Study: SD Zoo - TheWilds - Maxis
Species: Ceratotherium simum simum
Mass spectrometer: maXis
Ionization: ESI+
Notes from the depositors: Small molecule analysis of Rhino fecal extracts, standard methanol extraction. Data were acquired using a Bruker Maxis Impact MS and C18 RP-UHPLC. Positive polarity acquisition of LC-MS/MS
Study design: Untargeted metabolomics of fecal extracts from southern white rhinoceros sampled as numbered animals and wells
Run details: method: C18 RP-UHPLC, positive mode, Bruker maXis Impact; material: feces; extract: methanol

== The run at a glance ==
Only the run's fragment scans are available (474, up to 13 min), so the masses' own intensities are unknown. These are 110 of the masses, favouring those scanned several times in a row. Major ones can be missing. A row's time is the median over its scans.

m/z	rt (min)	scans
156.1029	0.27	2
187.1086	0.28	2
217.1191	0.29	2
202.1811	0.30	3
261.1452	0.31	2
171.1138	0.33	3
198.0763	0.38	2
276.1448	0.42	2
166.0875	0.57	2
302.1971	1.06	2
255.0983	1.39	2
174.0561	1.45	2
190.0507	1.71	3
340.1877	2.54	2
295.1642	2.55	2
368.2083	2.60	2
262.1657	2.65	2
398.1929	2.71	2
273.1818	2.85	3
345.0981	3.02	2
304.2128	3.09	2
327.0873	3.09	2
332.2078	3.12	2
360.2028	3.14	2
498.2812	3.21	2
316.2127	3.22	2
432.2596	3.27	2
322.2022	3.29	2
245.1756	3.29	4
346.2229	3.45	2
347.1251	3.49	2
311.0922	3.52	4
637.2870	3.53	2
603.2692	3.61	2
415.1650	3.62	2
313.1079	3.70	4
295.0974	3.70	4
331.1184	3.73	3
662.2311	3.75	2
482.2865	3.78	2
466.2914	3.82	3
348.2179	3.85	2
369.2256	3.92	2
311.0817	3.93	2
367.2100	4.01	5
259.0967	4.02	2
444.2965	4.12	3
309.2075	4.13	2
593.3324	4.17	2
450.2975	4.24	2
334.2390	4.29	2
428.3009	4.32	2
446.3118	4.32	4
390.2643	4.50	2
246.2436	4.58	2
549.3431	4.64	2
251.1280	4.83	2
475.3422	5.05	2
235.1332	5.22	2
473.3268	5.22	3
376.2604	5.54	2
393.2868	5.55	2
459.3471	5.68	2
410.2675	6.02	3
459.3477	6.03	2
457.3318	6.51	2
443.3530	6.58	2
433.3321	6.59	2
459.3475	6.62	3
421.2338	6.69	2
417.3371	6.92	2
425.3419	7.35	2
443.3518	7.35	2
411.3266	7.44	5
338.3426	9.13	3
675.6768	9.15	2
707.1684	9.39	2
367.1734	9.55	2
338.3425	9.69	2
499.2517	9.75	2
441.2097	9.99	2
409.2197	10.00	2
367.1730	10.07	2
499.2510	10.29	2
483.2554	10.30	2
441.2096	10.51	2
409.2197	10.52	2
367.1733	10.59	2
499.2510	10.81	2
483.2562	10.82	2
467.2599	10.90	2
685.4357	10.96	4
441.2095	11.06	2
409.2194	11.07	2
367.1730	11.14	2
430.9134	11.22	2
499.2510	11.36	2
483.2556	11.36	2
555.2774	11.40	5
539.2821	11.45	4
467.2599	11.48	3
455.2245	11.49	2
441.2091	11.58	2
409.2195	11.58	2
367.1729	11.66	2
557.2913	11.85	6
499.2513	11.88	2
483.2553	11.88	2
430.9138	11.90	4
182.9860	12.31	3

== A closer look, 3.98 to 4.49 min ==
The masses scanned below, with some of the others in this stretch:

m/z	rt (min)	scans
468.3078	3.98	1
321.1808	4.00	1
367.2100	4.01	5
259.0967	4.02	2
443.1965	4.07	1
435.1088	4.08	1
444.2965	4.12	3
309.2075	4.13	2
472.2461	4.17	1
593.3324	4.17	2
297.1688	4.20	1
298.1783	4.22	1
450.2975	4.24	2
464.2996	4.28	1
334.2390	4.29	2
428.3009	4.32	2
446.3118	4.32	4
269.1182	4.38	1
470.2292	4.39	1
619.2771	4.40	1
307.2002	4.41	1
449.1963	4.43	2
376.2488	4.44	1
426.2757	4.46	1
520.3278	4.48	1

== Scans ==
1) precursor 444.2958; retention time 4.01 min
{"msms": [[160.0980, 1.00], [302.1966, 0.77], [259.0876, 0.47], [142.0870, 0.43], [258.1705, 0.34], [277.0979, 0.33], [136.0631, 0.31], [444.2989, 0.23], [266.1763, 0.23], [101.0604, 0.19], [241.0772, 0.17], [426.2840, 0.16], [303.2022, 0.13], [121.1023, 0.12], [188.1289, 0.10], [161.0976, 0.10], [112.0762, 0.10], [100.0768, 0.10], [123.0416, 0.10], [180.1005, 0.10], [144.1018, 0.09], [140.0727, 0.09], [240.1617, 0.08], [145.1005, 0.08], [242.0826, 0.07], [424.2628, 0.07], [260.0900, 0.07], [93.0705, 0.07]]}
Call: Low-mass fragments fit 121.1023 C9H13+, 100.0768 C5H10NO+, 93.0705 C7H9+.

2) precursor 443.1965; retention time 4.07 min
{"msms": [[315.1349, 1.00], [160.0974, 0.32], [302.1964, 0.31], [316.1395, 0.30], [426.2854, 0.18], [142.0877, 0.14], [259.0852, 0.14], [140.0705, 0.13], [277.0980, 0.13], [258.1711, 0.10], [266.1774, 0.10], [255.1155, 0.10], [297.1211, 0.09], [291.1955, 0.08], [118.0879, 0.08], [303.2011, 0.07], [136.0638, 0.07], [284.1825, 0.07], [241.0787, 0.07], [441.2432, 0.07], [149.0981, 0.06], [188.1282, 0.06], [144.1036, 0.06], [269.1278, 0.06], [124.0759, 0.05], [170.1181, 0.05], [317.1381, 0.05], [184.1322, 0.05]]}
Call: Low-mass fragments fit 144.1036 C7H14NO2+, 142.0877 C7H12NO2+, 118.0879 C5H12NO2+.

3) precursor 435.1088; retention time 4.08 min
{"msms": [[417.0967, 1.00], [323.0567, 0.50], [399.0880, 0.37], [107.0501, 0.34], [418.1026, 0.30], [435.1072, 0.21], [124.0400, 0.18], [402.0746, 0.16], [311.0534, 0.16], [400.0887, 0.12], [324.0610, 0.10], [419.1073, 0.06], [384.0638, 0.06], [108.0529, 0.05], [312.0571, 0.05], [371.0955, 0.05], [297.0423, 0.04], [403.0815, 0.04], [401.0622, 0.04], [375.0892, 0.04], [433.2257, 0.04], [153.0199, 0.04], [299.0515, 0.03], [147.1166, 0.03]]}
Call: Candidate ion formulas, none certain: C23H14F3N4O2+ 0.25. Mass differences fit 2 H2O to 399.0880. Low-mass fragments fit 107.0501 C7H7O+.

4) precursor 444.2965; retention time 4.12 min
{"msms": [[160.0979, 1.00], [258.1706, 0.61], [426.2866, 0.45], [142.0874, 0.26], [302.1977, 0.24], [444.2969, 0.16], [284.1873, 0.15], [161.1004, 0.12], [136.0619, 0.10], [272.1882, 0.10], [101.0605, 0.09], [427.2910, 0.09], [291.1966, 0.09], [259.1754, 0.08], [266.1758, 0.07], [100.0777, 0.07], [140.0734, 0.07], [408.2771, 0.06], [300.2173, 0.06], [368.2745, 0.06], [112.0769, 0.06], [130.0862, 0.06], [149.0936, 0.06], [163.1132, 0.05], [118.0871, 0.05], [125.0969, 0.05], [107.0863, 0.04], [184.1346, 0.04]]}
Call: Ion C23H42NO7+; neutral C23H41NO7, RDBE 4; structure open.
Peak formulas, by exact mass: 444.2969: C23H42NO7+ precursor | 426.2866: C23H40NO6+ (loss of H2O) | 408.2771: C23H38NO5+ (loss of 2 H2O) | 302.1977: C15H28NO5+ (loss of C8H14O2) | 284.1873: C15H26NO4+ (loss of C8H16O3) | 272.1882: C14H26NO4+ (loss of C9H16O3) | 266.1758: C15H24NO3+ (loss of C8H18O4) | 258.1706: C13H24NO4+ (loss of C10H18O3) | 184.1346: C10H18NO2+ | 163.1132: C11H15O+ | 160.0979: C7H14NO3+ | 142.0874: C7H12NO2+ | 136.0619: C4H10NO4+ | 130.0862: C6H12NO2+ | 125.0969: C8H13O+ | 118.0871: C5H12NO2+ | 112.0769: C6H10NO+ | 107.0863: C8H11+ | 101.0605: C5H9O2+

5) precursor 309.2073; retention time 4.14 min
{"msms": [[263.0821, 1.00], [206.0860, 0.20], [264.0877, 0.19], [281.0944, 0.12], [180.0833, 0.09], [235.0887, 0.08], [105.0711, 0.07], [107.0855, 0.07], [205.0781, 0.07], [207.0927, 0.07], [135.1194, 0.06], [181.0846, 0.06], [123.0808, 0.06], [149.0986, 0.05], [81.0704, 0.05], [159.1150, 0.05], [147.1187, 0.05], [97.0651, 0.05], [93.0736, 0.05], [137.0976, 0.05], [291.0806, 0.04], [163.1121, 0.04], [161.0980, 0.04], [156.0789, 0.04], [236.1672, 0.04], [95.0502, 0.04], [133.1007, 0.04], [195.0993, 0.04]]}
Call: Ion formula probably C18H29O4+. A better scan would help confirm this. Some main peaks are unassigned, so the spectrum may be mixed.

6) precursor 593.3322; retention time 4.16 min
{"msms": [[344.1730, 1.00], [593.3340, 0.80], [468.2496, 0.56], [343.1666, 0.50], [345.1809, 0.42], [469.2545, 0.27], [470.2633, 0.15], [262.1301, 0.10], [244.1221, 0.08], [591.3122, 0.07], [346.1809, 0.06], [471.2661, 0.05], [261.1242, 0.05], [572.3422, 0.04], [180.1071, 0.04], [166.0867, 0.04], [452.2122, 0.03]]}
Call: Likely formula C33H44N4O6 ([M+H]+, ion C33H45N4O6+). Estimated probability 0.84. Likely class: Tetrapyrroles and derivatives.
Peak formulas, by exact mass: 593.3340: C33H45N4O6+ precursor | 345.1809: C14H25N4O6+ | 344.1730: C14H24N4O6+• | 343.1666: C19H23N2O4+ | 262.1301: C11H20NO6+ | 261.1242: C14H17N2O3+
Candidates for C33H44N4O6 [M+H]+, with the chance of each: CCC1=C(C)C(=O)NC1CC1=NC(=Cc2[nH]c(CC3NC(=O)C(CC)C3C)c(C)c2CCC(=O)O)C(CCC(=O)O)=C1C (in silico), p=12% | CCC=C(C)C(Cc1[nH]c(C=C2N=C(CC3NC(=O)C(C)=C3CC)C(C)=C2CCC(=O)O)c(CCC(=O)O)c1C)NC=O, p=4% | none of these, p=84%

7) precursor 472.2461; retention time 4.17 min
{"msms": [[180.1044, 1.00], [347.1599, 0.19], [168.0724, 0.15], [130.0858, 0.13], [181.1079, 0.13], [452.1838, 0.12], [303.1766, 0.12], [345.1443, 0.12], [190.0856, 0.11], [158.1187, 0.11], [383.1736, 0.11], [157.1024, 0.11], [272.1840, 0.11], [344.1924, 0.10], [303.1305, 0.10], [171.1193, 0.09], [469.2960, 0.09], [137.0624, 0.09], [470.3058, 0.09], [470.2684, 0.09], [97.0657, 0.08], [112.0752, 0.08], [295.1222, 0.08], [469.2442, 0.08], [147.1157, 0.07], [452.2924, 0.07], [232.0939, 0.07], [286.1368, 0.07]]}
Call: Low-mass fragments fit 157.1024 C12H13+, 97.0657 C6H9O+.

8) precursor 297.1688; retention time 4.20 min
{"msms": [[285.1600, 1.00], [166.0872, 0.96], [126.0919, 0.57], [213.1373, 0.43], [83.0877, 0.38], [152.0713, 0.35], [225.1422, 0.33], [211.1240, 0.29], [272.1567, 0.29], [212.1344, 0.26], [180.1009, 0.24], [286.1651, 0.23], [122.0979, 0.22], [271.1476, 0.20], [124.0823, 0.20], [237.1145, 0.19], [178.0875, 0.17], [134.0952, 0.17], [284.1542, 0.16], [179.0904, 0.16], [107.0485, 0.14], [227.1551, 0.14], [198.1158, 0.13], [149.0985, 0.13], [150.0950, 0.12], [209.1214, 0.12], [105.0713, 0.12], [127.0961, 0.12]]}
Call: Low-mass fragments fit 122.0979 C8H12N+, 105.0713 C8H9+.

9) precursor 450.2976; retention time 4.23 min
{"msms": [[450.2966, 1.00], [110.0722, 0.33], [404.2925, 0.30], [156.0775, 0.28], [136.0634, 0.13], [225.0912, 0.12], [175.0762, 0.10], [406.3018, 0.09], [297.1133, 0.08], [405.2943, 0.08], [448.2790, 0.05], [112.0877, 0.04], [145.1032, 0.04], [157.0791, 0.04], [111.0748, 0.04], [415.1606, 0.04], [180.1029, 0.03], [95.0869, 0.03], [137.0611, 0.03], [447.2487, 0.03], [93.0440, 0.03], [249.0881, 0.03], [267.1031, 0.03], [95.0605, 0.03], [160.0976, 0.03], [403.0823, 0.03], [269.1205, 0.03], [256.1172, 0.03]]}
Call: Composition C24H40N3O5+; not identified further. Estimated probability 0.92. Likely class: Carboxylic acids and derivatives.
Peak formulas, by exact mass: 450.2966: C24H40N3O5+ precursor | 404.2925: C23H38N3O3+ (loss of CH2O2) | 249.0881: C12H13N2O4+ | 225.0912: C13H11N3O+• | 180.1029: C10H14NO2+ | 175.0762: C11H11O2+ | 160.0976: C7H14NO3+ | 156.0775: C6H10N3O2+ | 145.1032: C11H13+ | 137.0611: C8H9O2+ | 136.0634: C7H8N2O+• | 112.0877: C5H10N3+ | 110.0722: C5H8N3+ | 95.0869: C7H11+ | 95.0605: C5H7N2+

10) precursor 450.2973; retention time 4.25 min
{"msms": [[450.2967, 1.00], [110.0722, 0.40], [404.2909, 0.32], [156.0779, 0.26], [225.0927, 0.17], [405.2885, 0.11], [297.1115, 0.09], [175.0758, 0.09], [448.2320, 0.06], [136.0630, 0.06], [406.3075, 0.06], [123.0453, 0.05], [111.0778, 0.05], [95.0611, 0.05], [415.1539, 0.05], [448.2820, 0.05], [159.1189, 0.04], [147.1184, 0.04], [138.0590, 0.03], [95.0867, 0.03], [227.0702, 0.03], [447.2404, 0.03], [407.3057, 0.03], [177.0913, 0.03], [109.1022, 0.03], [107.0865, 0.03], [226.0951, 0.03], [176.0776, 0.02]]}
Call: Ion formula probably C24H40N3O5+. A better scan would help confirm this. Estimated probability 0.87.
Peak formulas, by exact mass: 450.2967: C24H40N3O5+ precursor | 406.3075: C23H40N3O3+ (loss of CO2) | 225.0927: C15H13O2+ | 175.0758: C11H11O2+ | 159.1189: C12H15+ | 156.0779: C6H10N3O2+ | 147.1184: C11H15+ | 110.0722: C5H8N3+ | 109.1022: C8H13+ | 107.0865: C8H11+ | 95.0867: C7H11+ | 95.0611: C5H7N2+

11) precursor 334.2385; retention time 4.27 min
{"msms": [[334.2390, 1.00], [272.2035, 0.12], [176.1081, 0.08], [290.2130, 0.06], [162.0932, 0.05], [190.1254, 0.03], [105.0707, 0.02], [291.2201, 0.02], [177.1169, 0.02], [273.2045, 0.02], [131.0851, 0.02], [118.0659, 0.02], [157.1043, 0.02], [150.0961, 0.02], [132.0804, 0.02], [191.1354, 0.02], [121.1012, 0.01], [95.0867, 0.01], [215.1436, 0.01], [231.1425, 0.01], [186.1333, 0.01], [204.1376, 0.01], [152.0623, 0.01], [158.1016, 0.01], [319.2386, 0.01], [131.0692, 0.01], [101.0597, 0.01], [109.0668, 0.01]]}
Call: Composition C20H32NO3+; not identified further. Estimated probability 0.97.
Peak formulas, by exact mass: 334.2390: C20H32NO3+ precursor | 291.2201: C18H29NO2+• | 290.2130: C18H28NO2+ (loss of C2H4O) | 272.2035: C18H26NO+ (loss of C2H6O2) | 215.1436: C15H19O+ (loss of C5H13NO2) | 177.1169: C11H15NO+• | 176.1081: C11H14NO+ (loss of C9H18O2) | 162.0932: C10H12NO+ (loss of C10H20O2) | 152.0623: C12H8+• | 121.1012: C9H13+ | 118.0659: C8H8N+ | 105.0707: C8H9+ | 101.0597: C5H9O2+ | 95.0867: C7H11+

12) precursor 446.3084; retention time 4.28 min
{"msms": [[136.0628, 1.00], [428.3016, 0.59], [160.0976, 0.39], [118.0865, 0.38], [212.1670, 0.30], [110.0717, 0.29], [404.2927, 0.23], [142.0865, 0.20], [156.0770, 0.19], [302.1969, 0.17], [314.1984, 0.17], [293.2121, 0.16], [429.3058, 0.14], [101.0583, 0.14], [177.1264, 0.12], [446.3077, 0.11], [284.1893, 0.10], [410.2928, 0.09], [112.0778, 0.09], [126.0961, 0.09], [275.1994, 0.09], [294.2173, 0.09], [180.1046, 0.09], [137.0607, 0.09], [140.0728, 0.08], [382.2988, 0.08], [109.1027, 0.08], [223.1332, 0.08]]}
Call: Mass differences fit H2O to 428.3016. Low-mass fragments fit 156.0770 C6H10N3O2+, 118.0865 C5H12NO2+, 110.0717 C5H8N3+, 109.1027 C8H13+. Often a marker: 110.0717 (histidine immonium); isomers are possible.

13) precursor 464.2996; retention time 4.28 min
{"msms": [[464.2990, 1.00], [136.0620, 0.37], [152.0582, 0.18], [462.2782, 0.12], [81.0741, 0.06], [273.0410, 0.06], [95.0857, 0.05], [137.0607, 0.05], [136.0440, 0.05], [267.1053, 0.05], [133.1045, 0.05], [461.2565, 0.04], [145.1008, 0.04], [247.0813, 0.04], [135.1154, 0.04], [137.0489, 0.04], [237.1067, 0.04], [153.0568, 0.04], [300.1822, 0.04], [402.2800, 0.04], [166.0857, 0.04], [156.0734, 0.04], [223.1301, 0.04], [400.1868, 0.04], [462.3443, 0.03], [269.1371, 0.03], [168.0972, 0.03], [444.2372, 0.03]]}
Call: Low-mass fragments fit 95.0857 C7H11+.

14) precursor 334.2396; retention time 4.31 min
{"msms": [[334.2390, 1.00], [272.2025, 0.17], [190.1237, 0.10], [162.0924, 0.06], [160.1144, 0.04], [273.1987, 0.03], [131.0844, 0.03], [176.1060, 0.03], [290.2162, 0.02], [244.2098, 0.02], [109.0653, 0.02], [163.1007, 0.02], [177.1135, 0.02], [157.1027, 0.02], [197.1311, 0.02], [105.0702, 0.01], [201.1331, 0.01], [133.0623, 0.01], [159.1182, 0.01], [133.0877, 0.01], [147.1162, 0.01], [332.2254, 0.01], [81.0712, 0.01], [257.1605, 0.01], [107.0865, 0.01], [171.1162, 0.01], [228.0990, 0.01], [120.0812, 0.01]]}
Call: Ion formula probably C20H32NO3+. Estimated probability 0.87.
Peak formulas, by exact mass: 334.2390: C20H32NO3+ precursor | 272.2025: C18H26NO+ (loss of C2H6O2) | 190.1237: C12H16NO+ (loss of C8H16O2) | 163.1007: C10H13NO+• | 162.0924: C10H12NO+ (loss of C10H20O2) | 159.1182: C12H15+ (loss of C8H17NO3) | 157.1027: C12H13+ (loss of C8H19NO3) | 120.0812: C8H10N+ | 109.0653: C7H9O+ | 107.0865: C8H11+ | 105.0702: C8H9+ | 81.0712: C6H9+

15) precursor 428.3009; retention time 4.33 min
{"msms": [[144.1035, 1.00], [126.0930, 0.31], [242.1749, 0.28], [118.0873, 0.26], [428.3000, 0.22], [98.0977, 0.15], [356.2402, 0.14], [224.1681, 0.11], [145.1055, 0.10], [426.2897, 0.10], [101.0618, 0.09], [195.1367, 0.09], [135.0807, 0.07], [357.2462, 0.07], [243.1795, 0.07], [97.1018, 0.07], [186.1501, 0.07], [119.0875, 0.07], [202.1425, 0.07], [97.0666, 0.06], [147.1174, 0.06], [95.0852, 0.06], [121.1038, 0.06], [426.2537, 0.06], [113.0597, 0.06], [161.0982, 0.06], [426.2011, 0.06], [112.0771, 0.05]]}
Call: Ion formula probably C23H42NO6+. Estimated probability 0.70.
Peak formulas, by exact mass: 428.3000: C23H42NO6+ precursor | 357.2462: C23H33O3+ | 186.1501: C10H20NO2+ | 161.0982: C11H13O+ | 147.1174: C11H15+ | 144.1035: C7H14NO2+ | 135.0807: C9H11O+ | 126.0930: C7H12NO+ | 118.0873: C5H12NO2+ | 113.0597: C6H9O2+ | 112.0771: C6H10NO+ | 98.0977: C6H12N+ | 97.1018: C7H13+ | 95.0852: C7H11+

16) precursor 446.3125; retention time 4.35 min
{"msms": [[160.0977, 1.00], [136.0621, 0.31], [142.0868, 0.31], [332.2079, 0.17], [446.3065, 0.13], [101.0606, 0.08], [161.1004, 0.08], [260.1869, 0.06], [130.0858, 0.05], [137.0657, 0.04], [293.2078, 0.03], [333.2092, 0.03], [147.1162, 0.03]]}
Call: Ion formula probably C23H44NO7+. Estimated probability 0.54.
Peak formulas, by exact mass: 332.2079: C16H30NO6+ (loss of C7H14O) | 260.1869: C13H26NO4+ (loss of C10H18O3) | 160.0977: C7H14NO3+ | 142.0868: C7H12NO2+ | 136.0621: C4H10NO4+ | 101.0606: C5H9O2+
Candidates for C23H43NO7 [M+H]+, with the chance of each: CCC1CCC(C)C(OC2C(C)CC(C)C(OC3OCC(C)(O)C(NC)C3O)C2O)O1, p=33% | none of these, p=67%

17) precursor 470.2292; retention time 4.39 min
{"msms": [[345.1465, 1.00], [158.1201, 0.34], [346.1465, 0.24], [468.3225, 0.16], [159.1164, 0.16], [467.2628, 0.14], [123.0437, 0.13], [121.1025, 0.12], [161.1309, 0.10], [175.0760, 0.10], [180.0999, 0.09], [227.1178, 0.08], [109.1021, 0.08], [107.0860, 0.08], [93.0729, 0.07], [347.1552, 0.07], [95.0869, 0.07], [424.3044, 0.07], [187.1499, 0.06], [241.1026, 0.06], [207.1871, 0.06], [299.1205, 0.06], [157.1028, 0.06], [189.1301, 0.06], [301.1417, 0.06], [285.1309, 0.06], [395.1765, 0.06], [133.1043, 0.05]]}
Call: Low-mass fragments fit 157.1028 C12H13+, 121.1025 C9H13+, 109.1021 C8H13+, 107.0860 C8H11+, 95.0869 C7H11+.

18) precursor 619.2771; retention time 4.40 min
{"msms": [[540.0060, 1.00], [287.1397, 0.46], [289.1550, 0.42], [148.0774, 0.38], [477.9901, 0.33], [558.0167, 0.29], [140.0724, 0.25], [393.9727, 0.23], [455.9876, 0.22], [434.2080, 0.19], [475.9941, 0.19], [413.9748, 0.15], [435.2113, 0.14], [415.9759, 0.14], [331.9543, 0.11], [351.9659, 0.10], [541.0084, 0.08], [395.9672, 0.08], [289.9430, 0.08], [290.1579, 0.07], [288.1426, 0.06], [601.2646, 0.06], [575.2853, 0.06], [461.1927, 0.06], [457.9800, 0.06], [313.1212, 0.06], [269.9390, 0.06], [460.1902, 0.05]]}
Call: Composition C33H39N4O8+; not identified further. A better scan would help confirm this. Some main peaks are unassigned, so the spectrum may be mixed.

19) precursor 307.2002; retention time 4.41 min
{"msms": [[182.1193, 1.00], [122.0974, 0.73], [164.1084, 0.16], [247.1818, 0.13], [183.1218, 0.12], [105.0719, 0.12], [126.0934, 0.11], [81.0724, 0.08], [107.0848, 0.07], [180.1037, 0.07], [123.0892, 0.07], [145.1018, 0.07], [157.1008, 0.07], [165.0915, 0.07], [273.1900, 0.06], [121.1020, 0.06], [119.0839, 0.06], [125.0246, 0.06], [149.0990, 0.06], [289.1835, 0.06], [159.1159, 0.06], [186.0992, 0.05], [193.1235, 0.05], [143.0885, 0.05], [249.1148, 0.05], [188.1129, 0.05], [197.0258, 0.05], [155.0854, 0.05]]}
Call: Low-mass fragments fit 122.0974 C8H12N+, 121.1020 C9H13+.

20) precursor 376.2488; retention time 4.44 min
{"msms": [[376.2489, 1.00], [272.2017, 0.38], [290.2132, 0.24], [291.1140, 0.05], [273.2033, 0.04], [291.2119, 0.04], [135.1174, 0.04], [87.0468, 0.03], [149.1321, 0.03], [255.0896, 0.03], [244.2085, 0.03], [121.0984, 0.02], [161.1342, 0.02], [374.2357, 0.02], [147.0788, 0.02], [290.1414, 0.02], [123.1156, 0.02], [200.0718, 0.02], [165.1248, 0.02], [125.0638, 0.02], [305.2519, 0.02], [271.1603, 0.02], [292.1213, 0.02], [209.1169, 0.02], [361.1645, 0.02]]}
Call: Ion formula probably C22H34NO4+. Estimated probability 0.60.
Peak formulas, by exact mass: 376.2489: C22H34NO4+ precursor | 290.2132: C18H28NO2+ (loss of C4H6O2) | 290.1414: C16H20NO4+ (loss of C6H14) | 272.2017: C18H26NO+ (loss of C4H8O3) | 244.2085: C17H26N+ (loss of C5H8O4) | 200.0718: C12H10NO2+ | 161.1342: C12H17+ | 135.1174: C10H15+

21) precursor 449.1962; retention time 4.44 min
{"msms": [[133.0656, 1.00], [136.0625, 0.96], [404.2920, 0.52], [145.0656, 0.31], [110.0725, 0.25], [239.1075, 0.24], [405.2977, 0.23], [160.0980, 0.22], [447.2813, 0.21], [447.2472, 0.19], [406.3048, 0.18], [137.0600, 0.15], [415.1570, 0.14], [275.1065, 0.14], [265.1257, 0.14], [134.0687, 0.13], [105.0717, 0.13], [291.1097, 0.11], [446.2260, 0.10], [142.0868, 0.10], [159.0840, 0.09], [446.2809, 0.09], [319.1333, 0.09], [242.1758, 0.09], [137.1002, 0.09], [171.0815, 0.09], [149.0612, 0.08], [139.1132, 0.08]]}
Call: Composition C27H29O6+; not identified further. A better scan would help confirm this.

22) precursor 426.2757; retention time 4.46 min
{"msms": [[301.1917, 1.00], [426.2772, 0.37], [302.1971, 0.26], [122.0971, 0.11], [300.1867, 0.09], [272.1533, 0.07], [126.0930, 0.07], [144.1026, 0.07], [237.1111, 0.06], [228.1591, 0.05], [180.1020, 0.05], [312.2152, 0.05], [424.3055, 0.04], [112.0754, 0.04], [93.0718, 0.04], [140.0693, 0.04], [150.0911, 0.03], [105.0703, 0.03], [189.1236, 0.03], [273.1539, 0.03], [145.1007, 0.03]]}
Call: Ion formula probably C25H36N3O3+. Estimated probability 0.69.
Peak formulas, by exact mass: 426.2772: C25H36N3O3+ precursor | 301.1917: C18H25N2O2+ (loss of C7H11NO) | 144.1026: C7H14NO2+ | 126.0930: C7H12NO+ | 122.0971: C8H12N+

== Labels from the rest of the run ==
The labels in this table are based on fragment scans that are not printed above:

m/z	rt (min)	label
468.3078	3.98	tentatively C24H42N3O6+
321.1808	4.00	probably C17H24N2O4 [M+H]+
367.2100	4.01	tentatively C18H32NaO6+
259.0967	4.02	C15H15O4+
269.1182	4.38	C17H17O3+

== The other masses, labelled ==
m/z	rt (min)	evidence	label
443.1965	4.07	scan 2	unknown
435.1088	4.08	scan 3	unknown
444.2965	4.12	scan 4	C23H42NO7+
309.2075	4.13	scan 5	tentatively C18H29O4+ (the spectrum may be mixed)
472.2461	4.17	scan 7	unknown
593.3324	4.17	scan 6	probably C33H44N4O6 [M+H]+
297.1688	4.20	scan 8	unknown
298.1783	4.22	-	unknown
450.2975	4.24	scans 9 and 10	C24H40N3O5+
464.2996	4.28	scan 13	unknown
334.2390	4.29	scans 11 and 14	C20H32NO3+
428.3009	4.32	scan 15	tentatively C23H42NO6+
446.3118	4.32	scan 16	tentatively C23H44NO7+
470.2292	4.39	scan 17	unknown
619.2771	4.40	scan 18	probably C33H39N4O8+ (the spectrum may be mixed)
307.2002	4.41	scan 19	unknown
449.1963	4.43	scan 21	probably C27H29O6+
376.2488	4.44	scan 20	tentatively C22H34NO4+
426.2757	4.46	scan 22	tentatively C25H36N3O3+
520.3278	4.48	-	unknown